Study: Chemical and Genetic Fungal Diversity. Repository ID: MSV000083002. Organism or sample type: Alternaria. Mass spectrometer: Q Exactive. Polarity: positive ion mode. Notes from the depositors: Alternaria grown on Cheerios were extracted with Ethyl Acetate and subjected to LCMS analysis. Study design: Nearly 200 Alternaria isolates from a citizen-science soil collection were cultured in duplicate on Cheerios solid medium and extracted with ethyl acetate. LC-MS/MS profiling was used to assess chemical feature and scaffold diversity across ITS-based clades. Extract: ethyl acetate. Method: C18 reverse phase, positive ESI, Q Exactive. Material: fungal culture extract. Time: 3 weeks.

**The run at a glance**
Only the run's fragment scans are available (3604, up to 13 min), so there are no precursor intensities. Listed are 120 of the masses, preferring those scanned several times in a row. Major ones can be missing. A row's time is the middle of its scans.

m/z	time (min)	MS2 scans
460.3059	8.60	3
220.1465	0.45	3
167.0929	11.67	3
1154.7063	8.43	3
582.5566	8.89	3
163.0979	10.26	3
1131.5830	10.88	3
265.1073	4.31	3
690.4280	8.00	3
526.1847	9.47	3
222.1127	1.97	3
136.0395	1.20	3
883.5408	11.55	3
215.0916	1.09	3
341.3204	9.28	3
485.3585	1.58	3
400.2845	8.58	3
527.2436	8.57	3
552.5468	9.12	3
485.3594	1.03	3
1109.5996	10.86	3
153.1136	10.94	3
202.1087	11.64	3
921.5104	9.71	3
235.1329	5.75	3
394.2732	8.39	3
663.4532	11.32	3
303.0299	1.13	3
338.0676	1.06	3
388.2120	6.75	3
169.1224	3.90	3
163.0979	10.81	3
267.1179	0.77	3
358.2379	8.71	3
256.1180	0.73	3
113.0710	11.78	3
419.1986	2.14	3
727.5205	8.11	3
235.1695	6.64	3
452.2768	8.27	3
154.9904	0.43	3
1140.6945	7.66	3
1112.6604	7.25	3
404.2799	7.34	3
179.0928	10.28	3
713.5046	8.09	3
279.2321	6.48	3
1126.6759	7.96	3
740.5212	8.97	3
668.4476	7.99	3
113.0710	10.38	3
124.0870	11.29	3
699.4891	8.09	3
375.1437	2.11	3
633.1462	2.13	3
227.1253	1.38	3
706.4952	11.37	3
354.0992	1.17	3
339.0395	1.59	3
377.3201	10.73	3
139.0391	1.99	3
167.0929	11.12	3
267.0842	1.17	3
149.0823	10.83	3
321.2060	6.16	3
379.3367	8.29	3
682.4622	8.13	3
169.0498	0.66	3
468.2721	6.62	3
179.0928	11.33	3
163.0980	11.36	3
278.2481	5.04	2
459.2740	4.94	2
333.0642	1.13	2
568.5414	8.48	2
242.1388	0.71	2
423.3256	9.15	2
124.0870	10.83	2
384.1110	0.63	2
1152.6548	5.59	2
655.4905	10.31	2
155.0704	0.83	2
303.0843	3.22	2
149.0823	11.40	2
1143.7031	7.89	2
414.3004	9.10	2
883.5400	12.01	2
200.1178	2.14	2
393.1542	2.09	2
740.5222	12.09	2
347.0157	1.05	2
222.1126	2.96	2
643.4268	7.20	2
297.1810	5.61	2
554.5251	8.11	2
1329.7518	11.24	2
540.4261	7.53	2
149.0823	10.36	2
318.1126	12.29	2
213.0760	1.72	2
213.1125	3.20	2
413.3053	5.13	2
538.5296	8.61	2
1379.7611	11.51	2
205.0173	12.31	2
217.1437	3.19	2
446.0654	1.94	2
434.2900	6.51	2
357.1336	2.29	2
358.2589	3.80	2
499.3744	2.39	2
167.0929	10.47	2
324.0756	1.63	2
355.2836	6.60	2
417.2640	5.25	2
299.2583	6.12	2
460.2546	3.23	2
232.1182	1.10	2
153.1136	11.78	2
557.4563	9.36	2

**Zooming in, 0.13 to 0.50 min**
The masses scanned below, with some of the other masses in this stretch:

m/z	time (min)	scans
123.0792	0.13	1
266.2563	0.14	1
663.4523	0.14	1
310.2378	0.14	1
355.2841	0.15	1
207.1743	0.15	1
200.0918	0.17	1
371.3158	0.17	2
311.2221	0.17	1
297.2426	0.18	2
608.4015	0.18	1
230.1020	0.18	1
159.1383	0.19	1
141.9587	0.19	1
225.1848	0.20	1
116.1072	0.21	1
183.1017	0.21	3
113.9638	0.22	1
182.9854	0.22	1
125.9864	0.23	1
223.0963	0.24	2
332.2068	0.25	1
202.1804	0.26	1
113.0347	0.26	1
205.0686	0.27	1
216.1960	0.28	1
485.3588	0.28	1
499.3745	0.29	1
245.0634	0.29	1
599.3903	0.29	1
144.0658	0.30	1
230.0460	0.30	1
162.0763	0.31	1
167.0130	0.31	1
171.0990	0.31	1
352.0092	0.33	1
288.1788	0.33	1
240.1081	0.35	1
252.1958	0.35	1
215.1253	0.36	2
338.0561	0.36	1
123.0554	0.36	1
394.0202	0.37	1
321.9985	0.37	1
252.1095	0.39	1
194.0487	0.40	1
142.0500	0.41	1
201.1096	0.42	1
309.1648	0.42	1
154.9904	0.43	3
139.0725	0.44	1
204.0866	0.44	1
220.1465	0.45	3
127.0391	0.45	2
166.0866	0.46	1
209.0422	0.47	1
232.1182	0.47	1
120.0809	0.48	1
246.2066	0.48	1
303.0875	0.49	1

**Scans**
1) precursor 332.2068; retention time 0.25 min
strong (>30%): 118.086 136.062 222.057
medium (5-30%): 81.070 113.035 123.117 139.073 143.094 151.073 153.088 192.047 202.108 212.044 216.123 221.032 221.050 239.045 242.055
Tentative composition C16H30NO6+. This scan alone may not settle the call. Much of the strong signal is not assigned to this ion.

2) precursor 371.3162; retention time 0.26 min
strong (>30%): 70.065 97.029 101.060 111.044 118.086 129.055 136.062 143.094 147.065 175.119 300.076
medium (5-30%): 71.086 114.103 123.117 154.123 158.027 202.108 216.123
By mass alone: 154.123 C9H16NO+, 147.065 C6H11O4+, 136.062 C5H6N5+, 129.055 C6H9O3+, 123.117 C9H15+, 118.086 C5H12NO2+, 114.103 C5H12N3+, 111.044 C6H7O2+, 101.060 C5H9O2+, 97.029 C5H5O2+, 71.086 C5H11+, 70.065 C4H8N+.

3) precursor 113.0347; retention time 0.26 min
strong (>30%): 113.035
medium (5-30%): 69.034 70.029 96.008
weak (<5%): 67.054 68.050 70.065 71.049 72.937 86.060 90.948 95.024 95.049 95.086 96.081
[M+H]+ of C4H4N2O2, probably Uracil, O=c1cc[nH]c(=O)[nH]1. (p = 0.78). Likely class: Diazines.
Chance of each structure for C4H4N2O2 [M+H]+: Uracil, O=c1cc[nH]c(=O)[nH]1, p=78%; something else, p=22%
Peaks: 113.035 = precursor; 96.008 = C4H2NO2+ (loss of NH3); 95.024 = C4H3N2O+ (loss of H2O); 70.029 = C3H4NO+ (loss of HNCO)

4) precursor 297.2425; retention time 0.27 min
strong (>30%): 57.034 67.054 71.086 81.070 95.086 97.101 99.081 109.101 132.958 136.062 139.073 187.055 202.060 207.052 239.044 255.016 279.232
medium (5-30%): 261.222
Ion formula C18H33O3+; adduct and structure open.

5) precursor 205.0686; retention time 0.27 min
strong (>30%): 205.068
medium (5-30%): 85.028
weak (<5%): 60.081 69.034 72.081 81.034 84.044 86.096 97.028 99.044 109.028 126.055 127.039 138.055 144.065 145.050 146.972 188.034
Likely Mannitol, OCC(O)C(O)C(O)C(O)CO or a close isomer (C6H14O6, [M+Na]+). This scan alone may not settle the call. (p = 0.83).
Peaks: 205.068 = precursor; 145.050 = C6H9O4+; 127.039 = C6H7O3+; 109.028 = C6H5O2+; 99.044 = C5H7O2+; 97.028 = C5H5O2+; 85.028 = C4H5O2+; 81.034 = C5H5O+; 69.034 = C4H5O+

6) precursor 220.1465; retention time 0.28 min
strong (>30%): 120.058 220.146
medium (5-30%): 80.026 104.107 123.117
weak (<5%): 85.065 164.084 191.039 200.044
Likely formula C11H22ClNO ([M+H]+, ion C11H23ClNO+). (p = 0.78). Likely class: Piperidines.
Chance of each structure for C11H22ClNO [M+H]+: CC1(C)CC(O)CC(C)(C)N1CCCl (in silico), p=18%; something else, p=82%
Peaks: 220.146 = precursor; 164.084 = C7H15ClNO+ (loss of C4H8); 123.117 = C9H15+; 120.058 = C5H11ClN+; 104.107 = C5H14NO+; 85.065 = C5H9O+; 80.026 = C2H7ClN+

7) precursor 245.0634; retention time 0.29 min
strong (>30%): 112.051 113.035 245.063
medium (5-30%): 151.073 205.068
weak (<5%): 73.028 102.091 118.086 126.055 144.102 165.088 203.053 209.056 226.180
By mass alone: 113.035 C4H5N2O2+, 112.051 C4H6N3O+.

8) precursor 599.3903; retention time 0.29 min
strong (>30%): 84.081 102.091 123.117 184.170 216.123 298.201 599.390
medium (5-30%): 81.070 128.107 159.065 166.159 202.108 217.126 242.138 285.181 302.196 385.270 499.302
Formula candidates: C31H55N2O9+ 0.65. If C31H55N2O9+: fragments: 499.302 C25H43N2O8+, 385.270 C20H37N2O5+, 302.196 C15H28NO5+, 298.201 C16H28NO4+, 285.181 C14H25N2O4+, 242.138 C12H20NO4+, 216.123 C10H18NO4+, 202.108 C9H16NO4+, 184.170 C11H22NO+, 166.159 C11H20N+, 159.065 C7H11O4+, 128.107 C7H14NO+, 123.117 C9H15+, 102.091 C5H12NO+, 84.081 C5H10N+, 81.070 C6H9+.

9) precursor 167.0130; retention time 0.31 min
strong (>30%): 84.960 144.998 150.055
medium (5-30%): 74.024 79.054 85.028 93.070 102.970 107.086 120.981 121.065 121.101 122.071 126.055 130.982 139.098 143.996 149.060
Likely inorganic or metal-containing ion. This scan alone may not settle the call. (p = 0.78)

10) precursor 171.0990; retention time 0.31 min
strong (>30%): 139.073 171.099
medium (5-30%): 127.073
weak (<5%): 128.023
[M+H]+ of C5H10N6O, probably 2-N-(methoxymethyl)-1,3,5-triazine-2,4,6-triamine, COCNc1nc(N)nc(N)n1. (p = 0.73). Likely class: Triazines.
Chance of each structure for C5H10N6O [M+H]+: 2-N-(methoxymethyl)-1,3,5-triazine-2,4,6-triamine, COCNc1nc(N)nc(N)n1, p=73%; something else, p=27%

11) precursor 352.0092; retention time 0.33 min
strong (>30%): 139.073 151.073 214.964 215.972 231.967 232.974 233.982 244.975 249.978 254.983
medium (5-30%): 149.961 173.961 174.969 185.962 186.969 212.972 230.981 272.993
Likely inorganic or metal-containing ion. (p = 0.80)

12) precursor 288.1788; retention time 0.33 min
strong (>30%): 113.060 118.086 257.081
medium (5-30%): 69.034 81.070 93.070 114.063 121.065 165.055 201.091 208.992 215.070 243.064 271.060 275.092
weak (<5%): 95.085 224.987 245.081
By mass alone: 118.086 C5H12NO2+, 113.060 C6H9O2+, 93.070 C7H9+, 81.070 C6H9+, 69.034 C4H5O+.

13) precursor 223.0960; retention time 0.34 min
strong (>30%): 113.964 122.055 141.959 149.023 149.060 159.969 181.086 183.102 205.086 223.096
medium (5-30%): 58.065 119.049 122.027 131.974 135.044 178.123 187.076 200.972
Likely formula C12H14O4 ([M+H]+, ion C12H15O4+). This scan alone may not settle the call. (p = 0.92).
Peaks: 223.096 = precursor; 205.086 = C12H13O3+ (loss of H2O); 187.076 = C12H11O2+ (loss of 2 H2O); 181.086 = C10H13O3+ (loss of C2H2O); 149.060 = C9H9O2+ (loss of C3H6O2); 149.023 = C8H5O3+ (loss of C4H10O); 135.044 = C8H7O2+ (loss of C4H8O2); 119.049 = C8H7O+

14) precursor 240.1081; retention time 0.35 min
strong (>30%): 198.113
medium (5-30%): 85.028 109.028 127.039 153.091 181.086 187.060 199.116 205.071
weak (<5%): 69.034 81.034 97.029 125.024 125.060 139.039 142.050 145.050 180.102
Likely formula C8H14O7 ([M+NH4]+, ion C8H18NO7+). Much of the strong signal is not assigned to this ion.

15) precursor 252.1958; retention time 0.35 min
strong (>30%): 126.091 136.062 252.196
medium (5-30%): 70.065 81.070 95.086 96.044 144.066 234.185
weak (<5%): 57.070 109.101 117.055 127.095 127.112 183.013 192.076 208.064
Tentative composition C15H26NO2+. (p = 0.83).
Peaks: 252.196 = precursor; 234.185 = C15H24NO+ (loss of H2O); 126.091 = C7H12NO+; 109.101 = C8H13+; 96.044 = C5H6NO+; 95.086 = C7H11+; 81.070 = C6H9+; 70.065 = C4H8N+

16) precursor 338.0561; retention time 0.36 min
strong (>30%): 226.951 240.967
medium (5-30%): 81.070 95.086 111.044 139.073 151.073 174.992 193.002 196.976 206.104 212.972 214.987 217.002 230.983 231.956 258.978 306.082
Likely inorganic or metal-containing ion. (p = 0.80)

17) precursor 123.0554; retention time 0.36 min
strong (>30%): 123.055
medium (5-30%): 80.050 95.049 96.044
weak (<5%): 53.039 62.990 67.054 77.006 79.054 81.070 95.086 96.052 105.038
Ion formula C6H7N2O+; adduct and structure open.

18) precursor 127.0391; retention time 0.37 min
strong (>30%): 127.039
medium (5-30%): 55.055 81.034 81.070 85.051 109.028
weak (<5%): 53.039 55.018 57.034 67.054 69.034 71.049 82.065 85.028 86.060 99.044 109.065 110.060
Ion formula C6H7O3+; adduct and structure open. (p = 1.00).
Peaks: 127.039 = precursor; 109.028 = C6H5O2+ (loss of H2O); 99.044 = C5H7O2+ (loss of CO); 85.028 = C4H5O2+ (loss of C2H2O); 81.034 = C5H5O+ (loss of CH2O2); 71.049 = C4H7O+ (loss of C2O2); 69.034 = C4H5O+ (loss of C2H2O2); 57.034 = C3H5O+ (loss of C3H2O2); 55.055 = C4H7+ (loss of C2O3); 55.018 = C3H3O+ (loss of C3H4O2); 53.039 = C4H5+ (loss of C2H2O3)

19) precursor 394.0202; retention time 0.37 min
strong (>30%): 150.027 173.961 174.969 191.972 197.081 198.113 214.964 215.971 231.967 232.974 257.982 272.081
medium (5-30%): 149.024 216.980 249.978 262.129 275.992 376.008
Likely inorganic or metal-containing ion. (p = 0.80)

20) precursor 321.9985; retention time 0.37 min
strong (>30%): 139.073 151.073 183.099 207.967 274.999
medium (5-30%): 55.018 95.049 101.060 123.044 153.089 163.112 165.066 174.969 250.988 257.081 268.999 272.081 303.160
By mass alone: 101.060 C5H9O2+, 95.049 C6H7O+, 55.018 C3H3O+.

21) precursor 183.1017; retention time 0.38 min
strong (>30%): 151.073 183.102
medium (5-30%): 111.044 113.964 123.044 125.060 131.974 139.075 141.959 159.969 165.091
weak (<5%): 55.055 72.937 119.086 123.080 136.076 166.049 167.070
Likely formula C10H14O3 ([M+H]+, ion C10H15O3+).

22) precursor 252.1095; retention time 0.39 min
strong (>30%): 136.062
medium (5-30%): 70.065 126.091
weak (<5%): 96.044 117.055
Tentatively Deoxyadenosine, Nc1ncnc2c1ncn2C1CC(O)C(CO)O1 (C10H13N5O3, [M+H]+). (p = 0.53).
Chance of each structure for C10H13N5O3 [M+H]+: Deoxyadenosine, Nc1ncnc2c1ncn2C1CC(O)C(CO)O1, p=53%; 5'-deoxyadenosine, CC1OC(n2cnc3c(N)ncnc32)C(O)C1O, p=5%; something else, p=42%
Peaks: 136.062 = C5H6N5+; 126.091 = C7H12NO+; 96.044 = C5H6NO+; 70.065 = C4H8N+

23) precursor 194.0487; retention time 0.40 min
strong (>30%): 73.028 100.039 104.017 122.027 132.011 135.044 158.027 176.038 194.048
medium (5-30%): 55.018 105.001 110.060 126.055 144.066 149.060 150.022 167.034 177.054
Tentative composition C6H12NO4S+. (p = 0.59).
Peaks: 194.048 = precursor; 176.038 = C6H10NO3S+ (loss of H2O); 158.027 = C6H8NO2S+ (loss of 2 H2O); 150.022 = C4H8NO3S+ (loss of C2H4O); 144.066 = C6H10NO3+ (loss of H2OS); 132.011 = C4H6NO2S+ (loss of C2H6O2); 126.055 = C6H8NO2+; 122.027 = C3H8NO2S+ (loss of C3H4O2); 110.060 = C6H8NO+; 105.001 = C3H5O2S+ (loss of C3H7NO2); 104.017 = C3H6NOS+ (loss of C3H6O3); 100.039 = C4H6NO2+ (loss of C2H6O2S); 73.028 = C3H5O2+; 55.018 = C3H3O+

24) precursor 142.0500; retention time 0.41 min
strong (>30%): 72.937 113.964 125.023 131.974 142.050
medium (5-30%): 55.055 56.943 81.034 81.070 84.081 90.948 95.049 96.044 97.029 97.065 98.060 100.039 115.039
Ion formula C6H8NO3+; adduct and structure open. This scan alone may not settle the call.

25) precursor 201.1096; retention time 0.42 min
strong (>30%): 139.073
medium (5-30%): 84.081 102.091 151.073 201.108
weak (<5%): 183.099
Likely formula C6H12N6O2 ([M+H]+, ion C6H13N6O2+). (p = 0.81).
Chance of each structure for C6H12N6O2 [M+H]+: COCNc1nc(N)nc(NCO)n1, p=24%; something else, p=76%
Peaks: 201.108 = precursor; 183.099 = C6H11N6O+ (loss of H2O)

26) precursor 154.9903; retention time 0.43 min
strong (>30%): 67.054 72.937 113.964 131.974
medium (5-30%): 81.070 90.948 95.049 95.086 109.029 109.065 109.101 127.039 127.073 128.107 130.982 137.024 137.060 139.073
Reads as iron adduct ion (FeC4H7N2O+). (p = 0.95)

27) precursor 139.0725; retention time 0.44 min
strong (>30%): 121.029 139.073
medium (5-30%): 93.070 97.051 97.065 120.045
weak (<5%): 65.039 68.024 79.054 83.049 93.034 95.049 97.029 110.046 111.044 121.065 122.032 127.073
Ion formula C4H7N6+; adduct and structure open. This scan alone may not settle the call.

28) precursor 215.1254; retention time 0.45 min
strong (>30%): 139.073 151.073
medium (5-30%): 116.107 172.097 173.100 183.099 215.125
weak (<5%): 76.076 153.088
Tentatively 2-N,4-N-bis(methoxymethyl)-1,3,5-triazine-2,4,6-triamine, COCNc1nc(N)nc(NCOC)n1 (C7H14N6O2, [M+H]+). (p = 0.67). Likely class: Triazines.
Chance of each structure for C7H14N6O2 [M+H]+: 2-N,4-N-bis(methoxymethyl)-1,3,5-triazine-2,4,6-triamine, COCNc1nc(N)nc(NCOC)n1, p=67%; 2-N,2-N-bis(methoxymethyl)-1,3,5-triazine-2,4,6-triamine, COCN(COC)c1nc(N)nc(N)n1, p=10%; something else, p=23%
Peaks: 215.125 = precursor; 183.099 = C6H11N6O+ (loss of CH4O); 76.076 = C3H10NO+

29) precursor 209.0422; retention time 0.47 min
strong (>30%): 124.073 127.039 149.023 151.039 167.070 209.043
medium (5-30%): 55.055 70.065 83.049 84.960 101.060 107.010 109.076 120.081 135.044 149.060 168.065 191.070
By mass alone: 127.039 C6H7O3+, 101.060 C5H9O2+, 83.049 C5H7O+, 55.055 C4H7+.

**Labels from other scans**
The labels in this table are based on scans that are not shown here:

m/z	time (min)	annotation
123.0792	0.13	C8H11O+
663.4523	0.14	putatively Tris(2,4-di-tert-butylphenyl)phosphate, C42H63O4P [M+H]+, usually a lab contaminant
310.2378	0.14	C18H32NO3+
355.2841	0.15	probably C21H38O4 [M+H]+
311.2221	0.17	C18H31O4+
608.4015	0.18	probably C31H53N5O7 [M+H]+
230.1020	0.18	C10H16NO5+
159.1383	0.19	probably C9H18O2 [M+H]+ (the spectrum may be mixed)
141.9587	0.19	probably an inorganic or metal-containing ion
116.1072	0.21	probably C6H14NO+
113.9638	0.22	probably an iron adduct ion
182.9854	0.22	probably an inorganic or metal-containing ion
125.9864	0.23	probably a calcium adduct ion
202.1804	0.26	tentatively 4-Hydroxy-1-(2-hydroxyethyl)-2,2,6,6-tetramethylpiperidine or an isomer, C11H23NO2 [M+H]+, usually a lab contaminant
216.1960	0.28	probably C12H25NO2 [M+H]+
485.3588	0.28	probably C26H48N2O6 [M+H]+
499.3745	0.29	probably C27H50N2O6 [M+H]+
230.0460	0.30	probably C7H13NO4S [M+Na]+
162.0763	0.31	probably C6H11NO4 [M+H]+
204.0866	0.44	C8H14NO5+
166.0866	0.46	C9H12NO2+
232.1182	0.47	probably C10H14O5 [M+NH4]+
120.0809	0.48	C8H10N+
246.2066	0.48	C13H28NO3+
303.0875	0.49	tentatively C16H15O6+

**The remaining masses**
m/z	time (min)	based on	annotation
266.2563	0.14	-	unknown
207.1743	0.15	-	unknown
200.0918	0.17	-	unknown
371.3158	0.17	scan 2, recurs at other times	unknown (perhaps background, or a peak's tail)
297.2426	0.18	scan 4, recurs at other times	probably C18H33O3+ (perhaps background, or a peak's tail)
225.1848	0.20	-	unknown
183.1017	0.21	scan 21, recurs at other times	probably C10H14O3 [M+H]+ (perhaps background, or a peak's tail)
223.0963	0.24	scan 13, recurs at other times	probably C12H14O4 [M+H]+ (perhaps background, or a peak's tail)
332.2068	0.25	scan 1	tentatively C16H30NO6+ (the spectrum may be mixed)
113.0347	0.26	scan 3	likely Uracil, C4H4N2O2 [M+H]+
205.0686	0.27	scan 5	likely Mannitol or an isomer, C6H14O6 [M+Na]+
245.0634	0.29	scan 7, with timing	probably [M+Na]+ of the molecule that gives 240.1081 (C8H14O7)
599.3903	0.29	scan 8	unknown
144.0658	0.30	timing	probably [M+H-H2O]+ of the molecule that gives 162.0763 (C6H11NO4)
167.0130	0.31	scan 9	probably an inorganic or metal-containing ion
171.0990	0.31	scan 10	likely 2-N-(methoxymethyl)-1,3,5-triazine-2,4,6-triamine, C5H10N6O [M+H]+
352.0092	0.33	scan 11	probably an inorganic or metal-containing ion
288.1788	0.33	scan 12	unknown
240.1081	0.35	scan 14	probably C8H14O7 [M+NH4]+ (the spectrum may be mixed)
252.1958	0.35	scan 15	tentatively C15H26NO2+
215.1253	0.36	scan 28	tentatively 2-N,4-N-bis(methoxymethyl)-1,3,5-triazine-2,4,6-triamine, C7H14N6O2 [M+H]+, usually a lab contaminant
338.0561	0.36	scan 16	probably an inorganic or metal-containing ion
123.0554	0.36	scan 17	probably C6H7N2O+
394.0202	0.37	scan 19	probably an inorganic or metal-containing ion
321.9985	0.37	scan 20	unknown
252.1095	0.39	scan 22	tentatively Deoxyadenosine, C10H13N5O3 [M+H]+
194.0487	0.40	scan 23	tentatively C6H12NO4S+
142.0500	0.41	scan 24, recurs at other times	probably C6H8NO3+ (perhaps background, or a peak's tail)
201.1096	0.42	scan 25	probably C6H12N6O2 [M+H]+
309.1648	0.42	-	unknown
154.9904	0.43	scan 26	probably an iron adduct ion
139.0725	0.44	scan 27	probably C4H7N6+
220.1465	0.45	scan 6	probably C11H22ClNO [M+H]+
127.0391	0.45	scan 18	C6H7O3+
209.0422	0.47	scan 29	unknown

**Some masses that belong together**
- At 0.31 min, 2 masses probably come from one molecule, C6H11NO4: 162.0763 [M+H]+ and 144.0658 [M+H-H2O]+.
- At 0.35 min, 2 masses probably come from one molecule, C8H14O7: 240.1081 [M+NH4]+ and 245.0634 [M+Na]+.